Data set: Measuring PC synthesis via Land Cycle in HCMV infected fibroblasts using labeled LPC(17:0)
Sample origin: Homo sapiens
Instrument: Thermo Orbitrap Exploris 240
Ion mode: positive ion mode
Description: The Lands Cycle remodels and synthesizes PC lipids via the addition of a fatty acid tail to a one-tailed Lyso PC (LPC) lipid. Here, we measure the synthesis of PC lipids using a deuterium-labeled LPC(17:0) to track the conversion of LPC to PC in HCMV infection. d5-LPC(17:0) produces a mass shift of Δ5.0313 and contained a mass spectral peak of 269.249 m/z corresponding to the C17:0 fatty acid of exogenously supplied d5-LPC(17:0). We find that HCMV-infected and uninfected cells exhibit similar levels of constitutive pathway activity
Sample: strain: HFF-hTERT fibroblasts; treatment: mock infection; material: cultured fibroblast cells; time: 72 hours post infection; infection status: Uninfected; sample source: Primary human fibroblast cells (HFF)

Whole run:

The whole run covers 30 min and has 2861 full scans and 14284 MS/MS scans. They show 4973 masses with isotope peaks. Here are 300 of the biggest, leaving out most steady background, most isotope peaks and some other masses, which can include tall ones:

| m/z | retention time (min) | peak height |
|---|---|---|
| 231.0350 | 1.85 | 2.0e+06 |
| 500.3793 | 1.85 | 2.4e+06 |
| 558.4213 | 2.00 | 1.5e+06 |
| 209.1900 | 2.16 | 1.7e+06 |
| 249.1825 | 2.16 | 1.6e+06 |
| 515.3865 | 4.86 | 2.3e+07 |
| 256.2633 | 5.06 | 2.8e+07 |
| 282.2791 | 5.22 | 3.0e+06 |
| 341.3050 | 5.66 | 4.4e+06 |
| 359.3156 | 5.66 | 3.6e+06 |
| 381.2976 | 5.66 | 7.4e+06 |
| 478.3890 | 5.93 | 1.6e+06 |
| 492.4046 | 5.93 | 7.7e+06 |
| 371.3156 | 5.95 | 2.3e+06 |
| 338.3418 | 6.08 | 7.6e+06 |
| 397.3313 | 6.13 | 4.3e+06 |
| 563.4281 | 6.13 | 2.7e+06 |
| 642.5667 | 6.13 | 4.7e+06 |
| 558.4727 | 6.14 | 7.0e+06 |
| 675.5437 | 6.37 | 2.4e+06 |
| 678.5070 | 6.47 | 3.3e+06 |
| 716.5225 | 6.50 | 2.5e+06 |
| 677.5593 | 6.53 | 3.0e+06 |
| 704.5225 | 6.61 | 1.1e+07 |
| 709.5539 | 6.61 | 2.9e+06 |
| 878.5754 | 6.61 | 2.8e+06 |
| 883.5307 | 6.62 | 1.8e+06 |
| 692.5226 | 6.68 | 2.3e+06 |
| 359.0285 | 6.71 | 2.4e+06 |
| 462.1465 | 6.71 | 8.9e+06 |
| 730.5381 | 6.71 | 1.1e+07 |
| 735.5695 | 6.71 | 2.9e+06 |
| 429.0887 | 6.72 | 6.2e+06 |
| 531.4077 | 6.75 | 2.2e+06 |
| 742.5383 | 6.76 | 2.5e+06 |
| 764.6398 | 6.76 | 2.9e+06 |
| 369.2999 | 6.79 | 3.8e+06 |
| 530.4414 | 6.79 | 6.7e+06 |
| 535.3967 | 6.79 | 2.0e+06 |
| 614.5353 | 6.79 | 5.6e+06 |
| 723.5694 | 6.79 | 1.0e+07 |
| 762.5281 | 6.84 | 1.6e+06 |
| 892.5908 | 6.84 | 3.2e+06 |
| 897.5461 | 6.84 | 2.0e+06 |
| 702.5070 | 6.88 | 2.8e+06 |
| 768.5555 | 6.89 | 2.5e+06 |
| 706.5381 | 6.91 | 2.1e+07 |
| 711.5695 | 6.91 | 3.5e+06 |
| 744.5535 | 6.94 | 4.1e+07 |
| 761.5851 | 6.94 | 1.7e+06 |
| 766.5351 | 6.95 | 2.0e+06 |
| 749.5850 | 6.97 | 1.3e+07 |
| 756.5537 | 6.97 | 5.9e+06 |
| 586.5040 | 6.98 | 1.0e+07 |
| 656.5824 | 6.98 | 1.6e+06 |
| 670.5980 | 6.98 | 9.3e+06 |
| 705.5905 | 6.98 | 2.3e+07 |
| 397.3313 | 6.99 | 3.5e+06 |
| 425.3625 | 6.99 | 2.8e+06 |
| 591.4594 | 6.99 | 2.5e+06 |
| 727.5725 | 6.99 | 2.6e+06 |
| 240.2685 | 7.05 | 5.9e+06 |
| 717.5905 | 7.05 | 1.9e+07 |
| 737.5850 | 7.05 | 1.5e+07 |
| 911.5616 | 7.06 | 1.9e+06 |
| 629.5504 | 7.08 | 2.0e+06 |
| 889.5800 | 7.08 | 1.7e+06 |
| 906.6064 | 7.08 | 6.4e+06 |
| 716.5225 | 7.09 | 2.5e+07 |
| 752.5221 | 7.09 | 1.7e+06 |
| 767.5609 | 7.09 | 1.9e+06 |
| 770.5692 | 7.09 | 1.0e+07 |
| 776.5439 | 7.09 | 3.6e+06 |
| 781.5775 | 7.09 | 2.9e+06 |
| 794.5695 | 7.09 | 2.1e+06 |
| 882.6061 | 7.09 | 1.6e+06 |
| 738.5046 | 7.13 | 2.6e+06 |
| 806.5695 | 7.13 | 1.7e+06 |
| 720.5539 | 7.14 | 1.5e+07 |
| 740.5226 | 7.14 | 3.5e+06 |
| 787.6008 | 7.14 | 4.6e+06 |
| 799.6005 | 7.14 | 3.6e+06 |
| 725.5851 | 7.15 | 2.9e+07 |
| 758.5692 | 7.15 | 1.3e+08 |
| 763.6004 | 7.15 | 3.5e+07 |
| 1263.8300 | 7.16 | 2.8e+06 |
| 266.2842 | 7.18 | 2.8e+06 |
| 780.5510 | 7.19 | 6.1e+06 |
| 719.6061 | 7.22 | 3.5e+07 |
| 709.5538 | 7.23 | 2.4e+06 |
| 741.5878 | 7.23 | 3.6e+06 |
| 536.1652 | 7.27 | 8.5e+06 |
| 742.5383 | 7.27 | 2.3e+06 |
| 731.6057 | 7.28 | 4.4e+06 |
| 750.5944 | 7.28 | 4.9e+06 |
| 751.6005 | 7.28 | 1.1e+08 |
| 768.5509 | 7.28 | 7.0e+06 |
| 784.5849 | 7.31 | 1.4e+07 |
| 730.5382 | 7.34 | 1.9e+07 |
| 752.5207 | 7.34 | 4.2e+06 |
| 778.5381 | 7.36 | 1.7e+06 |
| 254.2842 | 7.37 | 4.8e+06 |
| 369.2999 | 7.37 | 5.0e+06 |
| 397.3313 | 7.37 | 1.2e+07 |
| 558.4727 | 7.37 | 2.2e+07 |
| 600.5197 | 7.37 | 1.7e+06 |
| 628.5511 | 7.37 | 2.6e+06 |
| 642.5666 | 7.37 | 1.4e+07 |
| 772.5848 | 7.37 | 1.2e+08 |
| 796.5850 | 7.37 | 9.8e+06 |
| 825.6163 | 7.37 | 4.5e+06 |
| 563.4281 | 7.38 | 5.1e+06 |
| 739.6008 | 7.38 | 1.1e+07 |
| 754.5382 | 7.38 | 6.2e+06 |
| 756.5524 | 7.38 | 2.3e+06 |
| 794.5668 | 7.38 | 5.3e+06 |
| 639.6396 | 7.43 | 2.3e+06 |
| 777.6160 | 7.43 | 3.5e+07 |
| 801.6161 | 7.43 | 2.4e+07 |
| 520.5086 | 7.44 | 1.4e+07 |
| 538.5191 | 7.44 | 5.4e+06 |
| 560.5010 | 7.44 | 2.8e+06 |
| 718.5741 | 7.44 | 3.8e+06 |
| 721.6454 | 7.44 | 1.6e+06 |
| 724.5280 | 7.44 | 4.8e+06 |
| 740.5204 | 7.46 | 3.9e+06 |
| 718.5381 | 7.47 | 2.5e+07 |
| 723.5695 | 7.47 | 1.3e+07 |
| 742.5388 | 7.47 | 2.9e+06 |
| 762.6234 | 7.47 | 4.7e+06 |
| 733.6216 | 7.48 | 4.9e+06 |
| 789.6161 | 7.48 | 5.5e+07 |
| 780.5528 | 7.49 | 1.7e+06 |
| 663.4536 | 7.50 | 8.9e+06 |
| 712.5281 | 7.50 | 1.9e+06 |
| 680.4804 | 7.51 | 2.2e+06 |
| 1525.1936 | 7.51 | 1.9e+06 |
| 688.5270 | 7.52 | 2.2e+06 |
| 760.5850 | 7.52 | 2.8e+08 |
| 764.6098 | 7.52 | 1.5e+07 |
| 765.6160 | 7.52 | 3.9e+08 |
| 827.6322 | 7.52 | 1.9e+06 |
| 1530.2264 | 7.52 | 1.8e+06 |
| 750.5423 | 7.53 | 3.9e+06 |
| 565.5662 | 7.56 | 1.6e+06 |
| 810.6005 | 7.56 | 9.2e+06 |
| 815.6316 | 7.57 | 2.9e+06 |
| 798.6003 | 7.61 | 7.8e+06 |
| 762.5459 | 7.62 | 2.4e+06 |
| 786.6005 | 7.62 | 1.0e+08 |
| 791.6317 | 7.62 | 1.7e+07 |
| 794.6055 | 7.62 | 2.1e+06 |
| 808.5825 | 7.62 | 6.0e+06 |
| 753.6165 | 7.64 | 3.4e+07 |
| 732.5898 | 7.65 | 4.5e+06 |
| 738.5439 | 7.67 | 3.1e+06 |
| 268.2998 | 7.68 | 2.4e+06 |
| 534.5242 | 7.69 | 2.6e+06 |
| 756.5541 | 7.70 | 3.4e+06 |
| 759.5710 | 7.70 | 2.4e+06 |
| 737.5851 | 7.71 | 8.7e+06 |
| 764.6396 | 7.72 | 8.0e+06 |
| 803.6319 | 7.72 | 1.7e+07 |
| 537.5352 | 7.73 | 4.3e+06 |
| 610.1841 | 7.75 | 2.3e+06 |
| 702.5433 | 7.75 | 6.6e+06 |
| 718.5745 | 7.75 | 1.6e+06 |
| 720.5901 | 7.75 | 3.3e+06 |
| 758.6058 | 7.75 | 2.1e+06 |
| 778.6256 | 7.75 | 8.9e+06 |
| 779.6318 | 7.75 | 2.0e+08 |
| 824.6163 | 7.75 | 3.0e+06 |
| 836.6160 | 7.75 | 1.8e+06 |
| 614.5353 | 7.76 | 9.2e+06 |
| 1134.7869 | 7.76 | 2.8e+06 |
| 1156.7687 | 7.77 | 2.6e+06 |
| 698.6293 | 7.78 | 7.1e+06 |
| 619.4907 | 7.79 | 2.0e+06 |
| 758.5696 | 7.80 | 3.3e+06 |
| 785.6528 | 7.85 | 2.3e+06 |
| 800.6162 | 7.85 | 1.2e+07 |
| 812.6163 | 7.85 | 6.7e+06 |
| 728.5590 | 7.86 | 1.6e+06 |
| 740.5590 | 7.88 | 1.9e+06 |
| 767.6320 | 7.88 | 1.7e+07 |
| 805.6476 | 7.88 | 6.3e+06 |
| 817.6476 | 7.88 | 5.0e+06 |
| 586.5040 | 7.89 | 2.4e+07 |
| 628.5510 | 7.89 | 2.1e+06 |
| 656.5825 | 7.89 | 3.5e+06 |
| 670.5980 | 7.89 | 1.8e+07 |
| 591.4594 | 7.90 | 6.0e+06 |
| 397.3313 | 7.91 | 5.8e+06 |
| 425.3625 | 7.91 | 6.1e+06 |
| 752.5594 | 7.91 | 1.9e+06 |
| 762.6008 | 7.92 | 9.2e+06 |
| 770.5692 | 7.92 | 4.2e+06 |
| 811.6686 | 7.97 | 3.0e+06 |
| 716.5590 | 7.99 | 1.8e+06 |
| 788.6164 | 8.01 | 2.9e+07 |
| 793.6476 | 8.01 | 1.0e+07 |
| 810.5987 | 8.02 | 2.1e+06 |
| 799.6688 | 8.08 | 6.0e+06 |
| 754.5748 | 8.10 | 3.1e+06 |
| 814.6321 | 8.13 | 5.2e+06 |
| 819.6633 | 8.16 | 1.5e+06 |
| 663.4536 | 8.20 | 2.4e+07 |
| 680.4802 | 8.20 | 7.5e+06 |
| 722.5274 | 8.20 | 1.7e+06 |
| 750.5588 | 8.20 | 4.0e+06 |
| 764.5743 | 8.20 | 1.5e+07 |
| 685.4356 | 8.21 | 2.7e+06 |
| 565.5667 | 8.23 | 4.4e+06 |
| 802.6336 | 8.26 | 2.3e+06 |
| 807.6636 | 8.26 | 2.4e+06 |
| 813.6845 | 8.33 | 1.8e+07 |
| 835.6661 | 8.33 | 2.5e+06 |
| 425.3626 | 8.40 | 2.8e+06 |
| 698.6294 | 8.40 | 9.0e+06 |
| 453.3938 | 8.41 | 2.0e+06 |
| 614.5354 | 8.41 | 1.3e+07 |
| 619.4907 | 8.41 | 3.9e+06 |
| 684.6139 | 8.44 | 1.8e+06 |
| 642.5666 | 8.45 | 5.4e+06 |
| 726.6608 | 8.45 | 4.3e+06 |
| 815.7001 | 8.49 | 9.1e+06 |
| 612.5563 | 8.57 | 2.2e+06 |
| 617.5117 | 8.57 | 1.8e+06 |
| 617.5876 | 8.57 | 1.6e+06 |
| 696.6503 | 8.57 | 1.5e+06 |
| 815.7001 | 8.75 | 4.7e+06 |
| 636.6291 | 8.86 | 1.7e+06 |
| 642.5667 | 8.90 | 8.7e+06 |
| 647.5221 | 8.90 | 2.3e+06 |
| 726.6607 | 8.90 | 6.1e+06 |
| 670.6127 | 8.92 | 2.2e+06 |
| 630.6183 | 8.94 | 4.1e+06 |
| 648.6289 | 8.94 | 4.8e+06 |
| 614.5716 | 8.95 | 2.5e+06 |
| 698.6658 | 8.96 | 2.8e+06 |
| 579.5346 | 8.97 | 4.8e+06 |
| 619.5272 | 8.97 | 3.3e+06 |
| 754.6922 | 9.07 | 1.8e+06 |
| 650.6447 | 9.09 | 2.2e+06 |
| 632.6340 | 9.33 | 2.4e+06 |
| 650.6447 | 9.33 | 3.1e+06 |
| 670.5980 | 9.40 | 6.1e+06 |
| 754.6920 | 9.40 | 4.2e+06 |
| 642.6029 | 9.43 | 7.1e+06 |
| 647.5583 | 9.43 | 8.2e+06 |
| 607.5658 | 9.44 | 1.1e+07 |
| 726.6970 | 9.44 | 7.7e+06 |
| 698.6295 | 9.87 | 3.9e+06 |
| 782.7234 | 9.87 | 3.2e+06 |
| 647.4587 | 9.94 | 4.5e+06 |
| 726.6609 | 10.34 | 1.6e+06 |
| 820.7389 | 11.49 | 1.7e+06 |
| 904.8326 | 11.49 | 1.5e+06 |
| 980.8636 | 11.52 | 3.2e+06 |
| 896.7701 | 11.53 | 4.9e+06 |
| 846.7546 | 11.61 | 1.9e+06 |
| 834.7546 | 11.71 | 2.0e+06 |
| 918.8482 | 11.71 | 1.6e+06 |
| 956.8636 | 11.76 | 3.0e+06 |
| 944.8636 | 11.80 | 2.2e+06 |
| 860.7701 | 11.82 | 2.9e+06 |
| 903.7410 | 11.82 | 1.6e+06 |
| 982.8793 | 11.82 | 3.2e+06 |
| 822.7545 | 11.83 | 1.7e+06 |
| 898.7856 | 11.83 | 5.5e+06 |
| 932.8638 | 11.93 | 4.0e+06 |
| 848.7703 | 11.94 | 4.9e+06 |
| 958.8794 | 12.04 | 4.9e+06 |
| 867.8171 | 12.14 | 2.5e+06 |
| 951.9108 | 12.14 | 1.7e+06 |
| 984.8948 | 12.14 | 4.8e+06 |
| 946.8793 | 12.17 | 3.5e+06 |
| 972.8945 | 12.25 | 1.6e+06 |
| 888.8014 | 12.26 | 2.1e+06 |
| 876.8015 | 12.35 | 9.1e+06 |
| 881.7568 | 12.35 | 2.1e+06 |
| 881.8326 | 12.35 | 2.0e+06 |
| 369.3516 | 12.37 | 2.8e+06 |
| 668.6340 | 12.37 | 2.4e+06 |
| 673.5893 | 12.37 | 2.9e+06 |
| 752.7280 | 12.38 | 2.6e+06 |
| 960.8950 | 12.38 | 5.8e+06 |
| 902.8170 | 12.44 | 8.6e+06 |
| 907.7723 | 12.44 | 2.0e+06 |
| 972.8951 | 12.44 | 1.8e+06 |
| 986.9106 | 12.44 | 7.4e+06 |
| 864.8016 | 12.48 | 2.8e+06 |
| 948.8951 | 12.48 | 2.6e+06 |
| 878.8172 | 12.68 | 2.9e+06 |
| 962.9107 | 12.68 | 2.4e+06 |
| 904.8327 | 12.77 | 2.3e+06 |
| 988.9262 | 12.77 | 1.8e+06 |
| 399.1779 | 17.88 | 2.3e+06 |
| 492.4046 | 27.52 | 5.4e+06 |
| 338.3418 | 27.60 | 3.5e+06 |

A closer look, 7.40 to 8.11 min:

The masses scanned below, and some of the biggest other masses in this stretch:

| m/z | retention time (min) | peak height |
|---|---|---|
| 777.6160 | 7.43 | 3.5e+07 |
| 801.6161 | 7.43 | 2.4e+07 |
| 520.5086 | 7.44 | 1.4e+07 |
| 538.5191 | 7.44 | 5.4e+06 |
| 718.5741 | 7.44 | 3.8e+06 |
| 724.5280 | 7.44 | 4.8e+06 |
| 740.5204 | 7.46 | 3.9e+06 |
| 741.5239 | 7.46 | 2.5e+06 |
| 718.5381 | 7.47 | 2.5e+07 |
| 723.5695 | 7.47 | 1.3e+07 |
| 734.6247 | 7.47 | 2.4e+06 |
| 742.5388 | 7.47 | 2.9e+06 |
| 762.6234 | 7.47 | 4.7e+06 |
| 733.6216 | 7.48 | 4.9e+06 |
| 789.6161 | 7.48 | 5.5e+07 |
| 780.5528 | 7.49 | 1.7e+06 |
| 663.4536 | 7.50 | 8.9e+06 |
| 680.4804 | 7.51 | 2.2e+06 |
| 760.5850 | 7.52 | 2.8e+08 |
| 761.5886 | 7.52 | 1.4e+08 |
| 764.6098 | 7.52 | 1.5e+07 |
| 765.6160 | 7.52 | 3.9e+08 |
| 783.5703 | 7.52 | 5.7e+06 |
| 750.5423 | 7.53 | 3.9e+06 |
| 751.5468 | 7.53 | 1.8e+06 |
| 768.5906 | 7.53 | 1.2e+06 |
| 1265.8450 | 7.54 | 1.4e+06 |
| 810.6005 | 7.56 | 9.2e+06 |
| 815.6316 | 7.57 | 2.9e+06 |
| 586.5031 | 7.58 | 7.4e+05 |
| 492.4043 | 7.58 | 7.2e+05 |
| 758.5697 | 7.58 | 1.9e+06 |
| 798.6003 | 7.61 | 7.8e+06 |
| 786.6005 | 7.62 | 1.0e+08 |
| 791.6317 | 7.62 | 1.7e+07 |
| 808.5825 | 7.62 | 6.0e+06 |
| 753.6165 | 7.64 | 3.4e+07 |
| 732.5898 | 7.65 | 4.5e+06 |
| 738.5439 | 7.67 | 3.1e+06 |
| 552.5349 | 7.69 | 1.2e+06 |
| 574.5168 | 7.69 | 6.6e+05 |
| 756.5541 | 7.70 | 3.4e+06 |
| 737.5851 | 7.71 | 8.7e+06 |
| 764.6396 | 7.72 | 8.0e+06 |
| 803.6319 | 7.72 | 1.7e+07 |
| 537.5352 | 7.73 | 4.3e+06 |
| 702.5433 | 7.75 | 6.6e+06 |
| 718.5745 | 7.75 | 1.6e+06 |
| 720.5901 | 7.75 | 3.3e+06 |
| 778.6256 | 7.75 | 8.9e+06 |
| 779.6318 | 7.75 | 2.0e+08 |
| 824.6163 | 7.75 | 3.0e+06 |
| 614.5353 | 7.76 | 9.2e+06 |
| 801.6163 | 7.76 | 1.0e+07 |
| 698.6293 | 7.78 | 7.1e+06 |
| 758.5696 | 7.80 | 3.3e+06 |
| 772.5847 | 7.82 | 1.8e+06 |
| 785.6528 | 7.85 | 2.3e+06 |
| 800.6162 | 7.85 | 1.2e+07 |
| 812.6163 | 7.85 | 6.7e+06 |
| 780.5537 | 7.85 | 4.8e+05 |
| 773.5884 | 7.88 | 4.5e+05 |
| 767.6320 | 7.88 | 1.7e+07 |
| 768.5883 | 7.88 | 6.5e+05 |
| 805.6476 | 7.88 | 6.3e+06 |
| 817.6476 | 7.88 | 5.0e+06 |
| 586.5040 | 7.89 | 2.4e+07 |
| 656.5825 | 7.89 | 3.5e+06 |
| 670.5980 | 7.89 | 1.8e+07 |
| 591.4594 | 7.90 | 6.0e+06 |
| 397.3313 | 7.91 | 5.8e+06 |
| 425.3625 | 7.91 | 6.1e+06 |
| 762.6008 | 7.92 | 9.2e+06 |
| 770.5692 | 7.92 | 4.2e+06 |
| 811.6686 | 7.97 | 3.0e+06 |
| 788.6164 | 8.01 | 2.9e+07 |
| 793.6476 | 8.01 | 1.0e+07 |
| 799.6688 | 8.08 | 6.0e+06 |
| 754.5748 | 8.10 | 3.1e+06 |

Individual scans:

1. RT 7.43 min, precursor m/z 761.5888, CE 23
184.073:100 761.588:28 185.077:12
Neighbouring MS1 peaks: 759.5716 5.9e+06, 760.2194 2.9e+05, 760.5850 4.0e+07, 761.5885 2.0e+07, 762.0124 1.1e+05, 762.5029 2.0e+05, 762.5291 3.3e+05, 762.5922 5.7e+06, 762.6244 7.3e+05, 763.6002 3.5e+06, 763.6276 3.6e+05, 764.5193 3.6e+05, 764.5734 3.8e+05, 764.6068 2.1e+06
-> Likely the lipid PC 34:1 (C42H82NO8P, [M+H]+). The selected precursor is its M+1 isotope peak. Confidence 0.74.

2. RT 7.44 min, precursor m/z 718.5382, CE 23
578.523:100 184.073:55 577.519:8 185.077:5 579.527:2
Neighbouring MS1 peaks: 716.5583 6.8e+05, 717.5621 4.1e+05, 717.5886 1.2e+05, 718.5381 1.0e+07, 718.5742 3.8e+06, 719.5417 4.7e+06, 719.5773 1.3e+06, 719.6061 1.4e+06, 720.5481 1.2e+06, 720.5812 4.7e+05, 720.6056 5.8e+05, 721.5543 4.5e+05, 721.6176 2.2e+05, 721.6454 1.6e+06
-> Ion formula C39H77NO8P+; adduct and structure open.

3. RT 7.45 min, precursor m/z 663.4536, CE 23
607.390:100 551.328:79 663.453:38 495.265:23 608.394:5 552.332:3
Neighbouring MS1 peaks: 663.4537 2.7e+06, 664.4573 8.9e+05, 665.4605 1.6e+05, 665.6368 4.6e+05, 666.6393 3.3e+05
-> Likely Tris(2,4-di-tert-butylphenyl)phosphate, CC(C)(C)c1ccc(OP(=O)(Oc2ccc(C(C)(C)C)cc2C(C)(C)C)Oc2ccc(C(C)(C)C)cc2C(C)(C)C)c(C(C)(C)C)c1 (C42H63O4P, [M+H]+). Confidence 0.78. Likely class: Organic phosphoric acids and derivatives.
Candidates for C42H63O4P [M+H]+, with the chance of each:
  Tris(2,4-di-tert-butylphenyl)phosphate, CC(C)(C)c1ccc(OP(=O)(Oc2ccc(C(C)(C)C)cc2C(C)(C)C)Oc2ccc(C(C)(C)C)cc2C(C)(C)C)c(C(C)(C)C)c1: 0.78
  other: 0.22
Fragment ions:
  495.265 C30H40O4P+ loss of C12H24
  551.328 C34H48O4P+ loss of C8H16
  607.390 C38H56O4P+ loss of C4H8
  663.453 precursor

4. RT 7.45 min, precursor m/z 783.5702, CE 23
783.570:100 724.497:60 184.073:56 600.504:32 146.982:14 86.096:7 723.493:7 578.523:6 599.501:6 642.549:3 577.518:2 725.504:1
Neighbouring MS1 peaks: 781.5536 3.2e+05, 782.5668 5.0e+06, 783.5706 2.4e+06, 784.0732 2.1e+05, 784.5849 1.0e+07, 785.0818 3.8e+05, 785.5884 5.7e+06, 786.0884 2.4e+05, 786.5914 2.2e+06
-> Tentative composition C42H82NNaO8P+. The selected precursor is its M+1 isotope peak. Confidence 0.84.

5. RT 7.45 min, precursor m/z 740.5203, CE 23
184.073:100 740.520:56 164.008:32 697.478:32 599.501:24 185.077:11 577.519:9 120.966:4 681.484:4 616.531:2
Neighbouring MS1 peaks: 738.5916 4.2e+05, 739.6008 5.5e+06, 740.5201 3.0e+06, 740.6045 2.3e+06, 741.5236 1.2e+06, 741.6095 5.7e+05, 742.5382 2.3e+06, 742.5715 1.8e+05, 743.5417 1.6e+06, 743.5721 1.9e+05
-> Tentative composition C39H76NNaO8P+. Confidence 0.81. Likely class: Glycerophospholipids.
Fragment ions:
  164.008 C2H8NNaO4P+
  577.519 C37H69O4+ loss of C2H7NNaO4P
  599.501 C37H68NaO4+ loss of C2H8NO4P
  697.478 C37H71NaO8P+ loss of C2H5N
  740.520 precursor

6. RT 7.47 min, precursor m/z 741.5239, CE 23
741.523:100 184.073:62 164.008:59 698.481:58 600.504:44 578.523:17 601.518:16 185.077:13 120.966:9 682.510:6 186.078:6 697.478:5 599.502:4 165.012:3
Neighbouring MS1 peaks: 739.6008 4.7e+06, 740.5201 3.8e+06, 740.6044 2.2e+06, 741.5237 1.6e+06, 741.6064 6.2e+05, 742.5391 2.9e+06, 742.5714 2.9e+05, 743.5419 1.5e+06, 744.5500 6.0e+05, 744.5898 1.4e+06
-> Tentative composition C39H76NNaO8P+. The selected precursor is its M+1 isotope peak.

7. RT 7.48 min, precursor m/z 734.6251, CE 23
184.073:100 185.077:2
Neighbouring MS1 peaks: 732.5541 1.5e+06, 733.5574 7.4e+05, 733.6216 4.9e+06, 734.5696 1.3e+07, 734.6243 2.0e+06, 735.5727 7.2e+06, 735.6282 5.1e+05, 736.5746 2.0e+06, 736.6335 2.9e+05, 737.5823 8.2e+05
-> Lipid SM 36:0;O2 (C41H85N2O6P, [M+H]+); chains and positions are not fixed. The selected precursor is its M+1 isotope peak. Confidence 0.93. The spectrum may be mixed.

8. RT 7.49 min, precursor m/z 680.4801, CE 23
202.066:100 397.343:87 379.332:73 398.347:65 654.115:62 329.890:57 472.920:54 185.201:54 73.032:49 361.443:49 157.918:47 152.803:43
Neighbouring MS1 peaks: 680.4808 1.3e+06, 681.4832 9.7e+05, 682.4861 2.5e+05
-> Ion formula C42H67NO4P+; adduct and structure open. This ion alone may not settle the call.

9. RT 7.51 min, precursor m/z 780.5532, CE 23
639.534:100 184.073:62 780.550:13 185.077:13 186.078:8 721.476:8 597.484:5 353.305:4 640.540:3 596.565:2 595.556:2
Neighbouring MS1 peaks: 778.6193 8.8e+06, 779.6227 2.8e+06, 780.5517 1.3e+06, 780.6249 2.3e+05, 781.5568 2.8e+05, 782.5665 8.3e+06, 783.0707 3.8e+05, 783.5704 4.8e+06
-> Ion formula C44H79NO8P+; adduct and structure open. Confidence 1.00. Likely class: Glycerophospholipids.
Fragment ions:
  184.073 C5H15NO4P+
  597.484 C32H70O7P+ loss of C12H9NO
  639.534 C42H71O4+ loss of C2H8NO4P
  780.550 precursor

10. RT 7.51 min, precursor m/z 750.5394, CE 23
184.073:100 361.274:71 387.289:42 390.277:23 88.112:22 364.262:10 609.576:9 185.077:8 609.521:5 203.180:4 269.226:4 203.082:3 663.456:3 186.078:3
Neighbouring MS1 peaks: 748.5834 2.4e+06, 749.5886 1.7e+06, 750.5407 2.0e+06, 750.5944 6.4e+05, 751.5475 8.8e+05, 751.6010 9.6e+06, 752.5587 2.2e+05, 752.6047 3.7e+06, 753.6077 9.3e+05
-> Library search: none. Formula candidates: C45H72N3O6+ 0.16.

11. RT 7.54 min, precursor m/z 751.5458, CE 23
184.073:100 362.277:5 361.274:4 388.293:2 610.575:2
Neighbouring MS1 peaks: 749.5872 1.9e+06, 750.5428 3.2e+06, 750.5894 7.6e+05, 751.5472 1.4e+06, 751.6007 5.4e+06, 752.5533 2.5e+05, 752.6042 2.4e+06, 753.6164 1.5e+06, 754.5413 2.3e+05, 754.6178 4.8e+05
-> Ion formula C43H77NO7P+; adduct and structure open. Confidence 0.98. Likely class: Glycerophospholipids. The selected precursor is its M+1 isotope peak. The spectrum may be mixed.

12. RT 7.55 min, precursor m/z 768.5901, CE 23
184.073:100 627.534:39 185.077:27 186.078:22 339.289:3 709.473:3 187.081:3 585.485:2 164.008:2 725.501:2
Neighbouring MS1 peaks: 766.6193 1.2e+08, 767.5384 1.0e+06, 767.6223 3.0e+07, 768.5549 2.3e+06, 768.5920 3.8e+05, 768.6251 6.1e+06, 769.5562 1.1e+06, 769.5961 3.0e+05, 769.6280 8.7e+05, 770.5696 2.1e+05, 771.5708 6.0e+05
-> C44H83NO7P+; most likely C44H82NO7P as [M+H]+. No structure assigned. Confidence 0.83. Likely class: Glycerophospholipids. The spectrum may be mixed.
Fragment ions:
  184.073 C5H15NO4P+
  627.534 C41H71O4+

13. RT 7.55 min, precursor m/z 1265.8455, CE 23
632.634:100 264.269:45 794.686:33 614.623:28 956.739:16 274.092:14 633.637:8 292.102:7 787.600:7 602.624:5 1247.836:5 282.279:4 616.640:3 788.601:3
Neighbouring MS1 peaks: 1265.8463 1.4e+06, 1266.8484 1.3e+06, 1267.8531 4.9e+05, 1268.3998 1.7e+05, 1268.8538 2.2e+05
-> Ion formula C65H121N2O21+; adduct and structure open. Some main peaks are unassigned, so the spectrum may be mixed.

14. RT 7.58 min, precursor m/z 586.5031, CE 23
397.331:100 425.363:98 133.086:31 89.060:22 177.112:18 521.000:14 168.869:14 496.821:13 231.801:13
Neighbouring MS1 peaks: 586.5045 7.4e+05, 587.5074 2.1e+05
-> Tentative composition C34H68NO6+.
Fragment ions:
  397.331 C24H45O4+ loss of C10H23NO2
  425.363 C26H49O4+ loss of C8H19NO2

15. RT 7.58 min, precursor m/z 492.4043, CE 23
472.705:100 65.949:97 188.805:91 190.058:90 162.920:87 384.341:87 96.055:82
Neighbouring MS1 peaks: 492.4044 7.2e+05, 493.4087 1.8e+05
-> Tentative composition C30H54NO4+. A better scan would help confirm this. Some main peaks are unassigned, so the spectrum may be mixed.

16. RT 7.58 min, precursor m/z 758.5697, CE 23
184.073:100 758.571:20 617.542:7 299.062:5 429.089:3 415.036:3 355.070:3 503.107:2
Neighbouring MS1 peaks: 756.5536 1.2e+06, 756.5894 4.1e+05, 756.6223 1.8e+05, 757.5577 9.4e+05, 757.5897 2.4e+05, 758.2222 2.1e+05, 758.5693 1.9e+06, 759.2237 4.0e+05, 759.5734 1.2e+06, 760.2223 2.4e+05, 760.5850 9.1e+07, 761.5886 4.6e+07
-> [M+H]+ of PC 34:2, C42H80NO8P (rule-based lipid annotation).
Fragment ions:
  184.073 C5H15NO4P+
  758.571 precursor

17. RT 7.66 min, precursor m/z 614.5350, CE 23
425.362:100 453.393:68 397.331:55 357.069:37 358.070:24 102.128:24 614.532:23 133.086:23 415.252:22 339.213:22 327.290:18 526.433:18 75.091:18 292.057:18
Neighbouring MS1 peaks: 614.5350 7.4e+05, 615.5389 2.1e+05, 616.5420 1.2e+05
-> Ion formula C36H72NO6+; adduct and structure open. Confidence 1.00. Likely class: Glycerolipids.
Fragment ions:
  327.290 C20H39O3+
  397.331 C24H45O4+
  425.362 C26H49O4+ loss of C10H23NO2
  453.393 C28H53O4+ loss of C8H19NO2
  614.532 precursor

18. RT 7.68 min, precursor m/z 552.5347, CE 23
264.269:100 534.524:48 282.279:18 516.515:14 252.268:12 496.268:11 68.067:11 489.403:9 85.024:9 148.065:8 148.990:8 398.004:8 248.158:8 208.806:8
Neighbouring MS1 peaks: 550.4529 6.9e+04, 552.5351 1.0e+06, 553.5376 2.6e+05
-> [M+H]+ of Cer 18:1;O2/17:0, C35H69NO3 (rule-based lipid annotation).
Fragment ions:
  252.268 C17H34N+
  264.269 C18H34N+
  282.279 C18H36NO+
  516.515 C35H66NO+ loss of 2 H2O
  534.524 C35H68NO2+ loss of H2O

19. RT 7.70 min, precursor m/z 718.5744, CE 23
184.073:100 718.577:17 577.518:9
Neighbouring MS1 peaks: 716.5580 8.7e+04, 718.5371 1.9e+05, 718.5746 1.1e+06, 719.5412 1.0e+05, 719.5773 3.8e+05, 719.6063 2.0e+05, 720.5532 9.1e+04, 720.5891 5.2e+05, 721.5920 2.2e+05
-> Lipid PC O-32:1 (C40H80NO7P, [M+H]+); chains and positions are not fixed. Confidence 0.95.
Fragment ions:
  184.073 C5H15NO4P+
  577.518 C37H69O4+
  718.577 precursor

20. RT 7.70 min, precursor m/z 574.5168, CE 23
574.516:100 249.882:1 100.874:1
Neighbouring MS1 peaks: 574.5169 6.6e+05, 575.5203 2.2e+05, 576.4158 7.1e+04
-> Comes out with scan 18, and together they fit one molecule, C35H69NO3, as [M+H]+ there and [M+Na]+ here. So this ion is probably C35H69NNaO3+.

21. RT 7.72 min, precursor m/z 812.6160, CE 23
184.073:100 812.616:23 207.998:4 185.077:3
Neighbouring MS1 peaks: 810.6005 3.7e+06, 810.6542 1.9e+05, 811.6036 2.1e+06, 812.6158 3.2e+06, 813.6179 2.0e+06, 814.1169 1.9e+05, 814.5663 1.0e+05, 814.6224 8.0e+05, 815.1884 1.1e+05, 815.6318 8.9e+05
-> Fragments are those of a phosphatidylcholine. Mass fits PC 38:3, C46H86NO8P, as [M+H]+.
Fragment ions:
  184.073 C5H15NO4P+
  812.616 precursor

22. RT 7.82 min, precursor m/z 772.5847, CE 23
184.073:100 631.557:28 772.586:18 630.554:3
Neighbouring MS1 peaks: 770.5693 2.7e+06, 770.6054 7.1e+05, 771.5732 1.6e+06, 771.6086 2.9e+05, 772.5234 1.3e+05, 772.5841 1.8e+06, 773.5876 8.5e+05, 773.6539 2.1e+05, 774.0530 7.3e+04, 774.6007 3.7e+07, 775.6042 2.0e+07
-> Ion formula C43H83NO8P+; adduct and structure open. Confidence 1.00. Likely class: Glycerophospholipids.
Fragment ions:
  184.073 C5H15NO4P+
  772.586 precursor

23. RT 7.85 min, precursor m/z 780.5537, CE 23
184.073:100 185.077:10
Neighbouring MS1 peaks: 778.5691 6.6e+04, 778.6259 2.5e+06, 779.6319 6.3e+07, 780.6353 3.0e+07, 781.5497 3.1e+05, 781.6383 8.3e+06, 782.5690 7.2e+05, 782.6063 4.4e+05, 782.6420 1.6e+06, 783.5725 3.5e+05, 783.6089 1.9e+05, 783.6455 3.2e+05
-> C44H79NO8P+; most likely C44H78NO8P as [M+H]+. No structure assigned. Confidence 0.90. Likely class: Glycerophospholipids. A better scan would help confirm this. The spectrum may be mixed.
Fragment ions:
  184.073 C5H15NO4P+

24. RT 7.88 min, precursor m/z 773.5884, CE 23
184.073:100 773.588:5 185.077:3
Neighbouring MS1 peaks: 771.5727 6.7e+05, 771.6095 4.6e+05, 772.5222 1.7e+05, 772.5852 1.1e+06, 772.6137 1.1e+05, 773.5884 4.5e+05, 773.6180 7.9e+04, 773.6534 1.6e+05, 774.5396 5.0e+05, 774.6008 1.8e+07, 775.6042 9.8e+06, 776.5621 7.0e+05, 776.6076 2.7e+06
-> Tentative composition C43H83NO8P+.

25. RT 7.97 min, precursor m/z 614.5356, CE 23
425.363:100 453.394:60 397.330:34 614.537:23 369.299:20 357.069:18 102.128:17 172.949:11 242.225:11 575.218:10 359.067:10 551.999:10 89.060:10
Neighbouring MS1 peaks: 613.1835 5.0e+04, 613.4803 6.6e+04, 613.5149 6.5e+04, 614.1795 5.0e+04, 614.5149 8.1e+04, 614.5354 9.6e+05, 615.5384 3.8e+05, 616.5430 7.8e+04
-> Ion formula C36H72NO6+; adduct and structure open. Confidence 1.00. Likely class: Glycerolipids.
Fragment ions:
  369.299 C22H41O4+
  397.330 C24H45O4+
  425.363 C26H49O4+ loss of C10H23NO2
  453.394 C28H53O4+ loss of C8H19NO2
  614.537 precursor

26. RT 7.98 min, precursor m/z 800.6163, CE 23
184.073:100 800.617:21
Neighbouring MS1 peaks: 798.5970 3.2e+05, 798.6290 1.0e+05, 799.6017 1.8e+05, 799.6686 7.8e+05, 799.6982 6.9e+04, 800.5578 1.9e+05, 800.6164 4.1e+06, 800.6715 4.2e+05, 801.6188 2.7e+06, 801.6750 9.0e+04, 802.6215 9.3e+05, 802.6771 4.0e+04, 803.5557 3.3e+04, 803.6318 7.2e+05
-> C45H87NO8P+; most likely C45H86NO8P as [M+H]+. No structure assigned. Confidence 0.96.
Fragment ions:
  184.073 C5H15NO4P+
  800.617 precursor

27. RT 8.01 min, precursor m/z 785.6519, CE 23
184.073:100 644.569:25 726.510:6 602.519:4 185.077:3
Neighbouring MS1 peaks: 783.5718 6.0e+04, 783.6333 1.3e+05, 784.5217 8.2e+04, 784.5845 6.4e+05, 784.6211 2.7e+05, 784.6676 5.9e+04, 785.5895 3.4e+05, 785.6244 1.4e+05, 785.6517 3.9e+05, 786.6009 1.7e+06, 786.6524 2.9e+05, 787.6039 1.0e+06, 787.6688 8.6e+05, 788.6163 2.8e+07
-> Lipid SM 40:2;O2 (C45H89N2O6P, [M+H]+); chains and positions are not fixed. Confidence 0.93.
Fragment ions:
  184.073 C5H15NO4P+

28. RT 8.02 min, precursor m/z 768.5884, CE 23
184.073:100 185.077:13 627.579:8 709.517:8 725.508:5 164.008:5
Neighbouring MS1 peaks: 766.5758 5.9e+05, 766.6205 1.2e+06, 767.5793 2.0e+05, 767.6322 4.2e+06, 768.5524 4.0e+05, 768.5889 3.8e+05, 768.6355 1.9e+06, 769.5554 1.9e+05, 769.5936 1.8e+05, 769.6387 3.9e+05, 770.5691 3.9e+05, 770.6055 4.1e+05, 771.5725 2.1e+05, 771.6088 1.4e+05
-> Likely the lipid PC O-36:4 (C44H82NO7P, [M+H]+). A better scan would help confirm this. Confidence 0.83. The spectrum may be mixed.
Fragment ions:
  184.073 C5H15NO4P+
  709.517 C41H74O7P+ loss of C3H9N

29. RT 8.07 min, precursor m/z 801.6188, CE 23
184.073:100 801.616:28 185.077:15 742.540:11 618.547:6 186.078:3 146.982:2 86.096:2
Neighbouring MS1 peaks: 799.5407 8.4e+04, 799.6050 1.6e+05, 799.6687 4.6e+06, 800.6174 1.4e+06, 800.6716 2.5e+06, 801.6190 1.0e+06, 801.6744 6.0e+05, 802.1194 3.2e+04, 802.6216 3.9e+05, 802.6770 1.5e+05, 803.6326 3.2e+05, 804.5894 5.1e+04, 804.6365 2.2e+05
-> Tentative composition C45H87NO8P+.

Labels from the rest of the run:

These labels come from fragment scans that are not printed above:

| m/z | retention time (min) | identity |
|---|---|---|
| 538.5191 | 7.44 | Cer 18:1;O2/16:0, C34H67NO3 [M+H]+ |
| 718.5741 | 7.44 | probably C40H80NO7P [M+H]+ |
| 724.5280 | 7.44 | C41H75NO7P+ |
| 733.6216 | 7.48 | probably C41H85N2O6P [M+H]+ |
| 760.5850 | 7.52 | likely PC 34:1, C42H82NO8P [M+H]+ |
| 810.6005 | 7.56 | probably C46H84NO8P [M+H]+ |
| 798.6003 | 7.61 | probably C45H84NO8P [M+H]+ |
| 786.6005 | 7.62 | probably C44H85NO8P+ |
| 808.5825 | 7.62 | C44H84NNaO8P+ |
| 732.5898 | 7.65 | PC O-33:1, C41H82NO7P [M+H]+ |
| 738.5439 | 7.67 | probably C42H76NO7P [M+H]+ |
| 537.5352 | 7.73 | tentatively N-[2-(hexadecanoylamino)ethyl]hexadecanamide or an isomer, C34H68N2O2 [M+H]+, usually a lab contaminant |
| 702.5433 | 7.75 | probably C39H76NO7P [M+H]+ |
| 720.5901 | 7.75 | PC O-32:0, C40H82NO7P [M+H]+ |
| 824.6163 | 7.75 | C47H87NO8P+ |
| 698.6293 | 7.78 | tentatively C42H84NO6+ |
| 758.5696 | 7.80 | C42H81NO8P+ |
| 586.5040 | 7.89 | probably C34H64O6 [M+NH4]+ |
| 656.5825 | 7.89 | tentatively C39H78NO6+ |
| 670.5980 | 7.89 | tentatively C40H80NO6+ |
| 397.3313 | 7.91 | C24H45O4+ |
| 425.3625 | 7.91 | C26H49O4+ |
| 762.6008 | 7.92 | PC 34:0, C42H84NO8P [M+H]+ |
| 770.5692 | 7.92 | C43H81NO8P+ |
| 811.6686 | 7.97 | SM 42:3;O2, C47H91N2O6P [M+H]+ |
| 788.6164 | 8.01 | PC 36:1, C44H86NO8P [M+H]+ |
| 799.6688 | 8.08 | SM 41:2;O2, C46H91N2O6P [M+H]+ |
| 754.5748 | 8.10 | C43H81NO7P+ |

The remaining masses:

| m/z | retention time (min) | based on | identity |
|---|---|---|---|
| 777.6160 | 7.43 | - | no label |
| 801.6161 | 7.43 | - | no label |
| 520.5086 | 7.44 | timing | probably [M+H-H2O]+ of the molecule that gives 538.5191 (Cer 18:1;O2/16:0) |
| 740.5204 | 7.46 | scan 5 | tentatively C39H76NNaO8P+ |
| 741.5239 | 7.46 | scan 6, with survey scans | probably an isotope peak of 740.5204 |
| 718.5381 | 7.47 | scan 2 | probably C39H77NO8P+ |
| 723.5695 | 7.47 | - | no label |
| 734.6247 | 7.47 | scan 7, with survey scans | probably an isotope peak of 733.6216 |
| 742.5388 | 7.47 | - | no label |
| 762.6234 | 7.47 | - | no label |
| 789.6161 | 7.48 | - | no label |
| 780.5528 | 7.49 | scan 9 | C44H79NO8P+ |
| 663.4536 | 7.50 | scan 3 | likely Tris(2,4-di-tert-butylphenyl)phosphate, C42H63O4P [M+H]+, usually a lab contaminant |
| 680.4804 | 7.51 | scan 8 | probably C42H67NO4P+ |
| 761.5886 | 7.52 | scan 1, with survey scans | probably an isotope peak of 760.5850 |
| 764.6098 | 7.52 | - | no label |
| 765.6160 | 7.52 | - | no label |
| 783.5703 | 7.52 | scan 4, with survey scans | probably an isotope peak of 782.5666 |
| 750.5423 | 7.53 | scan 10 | no label |
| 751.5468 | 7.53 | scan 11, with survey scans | probably an isotope peak of 750.5423 |
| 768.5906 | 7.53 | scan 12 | probably C44H82NO7P [M+H]+ (the spectrum may be mixed) |
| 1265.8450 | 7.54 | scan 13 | probably C65H121N2O21+ (the spectrum may be mixed) |
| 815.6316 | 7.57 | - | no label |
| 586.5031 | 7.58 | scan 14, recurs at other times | tentatively C34H68NO6+ (perhaps background, or a peak's tail) |
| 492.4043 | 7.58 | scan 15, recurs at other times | tentatively C30H54NO4+ (the spectrum may be mixed) (perhaps background, or a peak's tail) |
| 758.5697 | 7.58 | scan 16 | PC 34:2, C42H80NO8P [M+H]+ |
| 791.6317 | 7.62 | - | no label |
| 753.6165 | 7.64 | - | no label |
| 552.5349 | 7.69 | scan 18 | Cer 18:1;O2/17:0, C35H69NO3 [M+H]+ |
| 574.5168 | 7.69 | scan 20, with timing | probably [M+Na]+ of the molecule that gives 552.5349 (Cer 18:1;O2/17:0) |
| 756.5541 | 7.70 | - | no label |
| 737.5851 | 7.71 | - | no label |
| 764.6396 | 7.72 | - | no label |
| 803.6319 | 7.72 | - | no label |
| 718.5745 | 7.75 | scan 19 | PC O-32:1, C40H80NO7P [M+H]+ |
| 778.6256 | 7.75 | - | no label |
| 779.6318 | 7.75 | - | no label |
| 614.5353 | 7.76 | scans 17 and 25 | C36H72NO6+ |
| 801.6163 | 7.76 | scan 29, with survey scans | probably an isotope peak of 800.6162 |
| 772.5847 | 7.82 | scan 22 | C43H83NO8P+ |
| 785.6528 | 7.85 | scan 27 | SM 40:2;O2, C45H89N2O6P [M+H]+ |
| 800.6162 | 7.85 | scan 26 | probably C45H86NO8P [M+H]+ |
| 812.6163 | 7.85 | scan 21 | PC 38:3, C46H86NO8P [M+H]+ |
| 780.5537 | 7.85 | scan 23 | probably C44H78NO8P [M+H]+ (the spectrum may be mixed) |
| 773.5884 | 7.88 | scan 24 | perhaps an isotope peak of C43H83NO8P+ |
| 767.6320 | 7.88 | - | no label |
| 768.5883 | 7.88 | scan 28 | likely PC O-36:4, C44H82NO7P [M+H]+ (the spectrum may be mixed) |
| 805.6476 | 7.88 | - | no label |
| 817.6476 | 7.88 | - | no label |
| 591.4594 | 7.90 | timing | probably [M+Na]+ of the molecule that gives 586.5040 (C34H64O6) |
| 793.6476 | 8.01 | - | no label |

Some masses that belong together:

- At 7.44 min, 2 masses probably come from one molecule, Cer 18:1;O2/16:0 (C34H67NO3): 538.5191 [M+H]+ and 520.5086 [M+H-H2O]+.
- At 7.69 min, 2 masses probably come from one molecule, Cer 18:1;O2/17:0 (C35H69NO3): 552.5349 [M+H]+ and 574.5168 [M+Na]+.
- At 7.89 min, 2 masses probably come from one molecule, C34H64O6: 586.5040 [M+NH4]+ and 591.4594 [M+Na]+.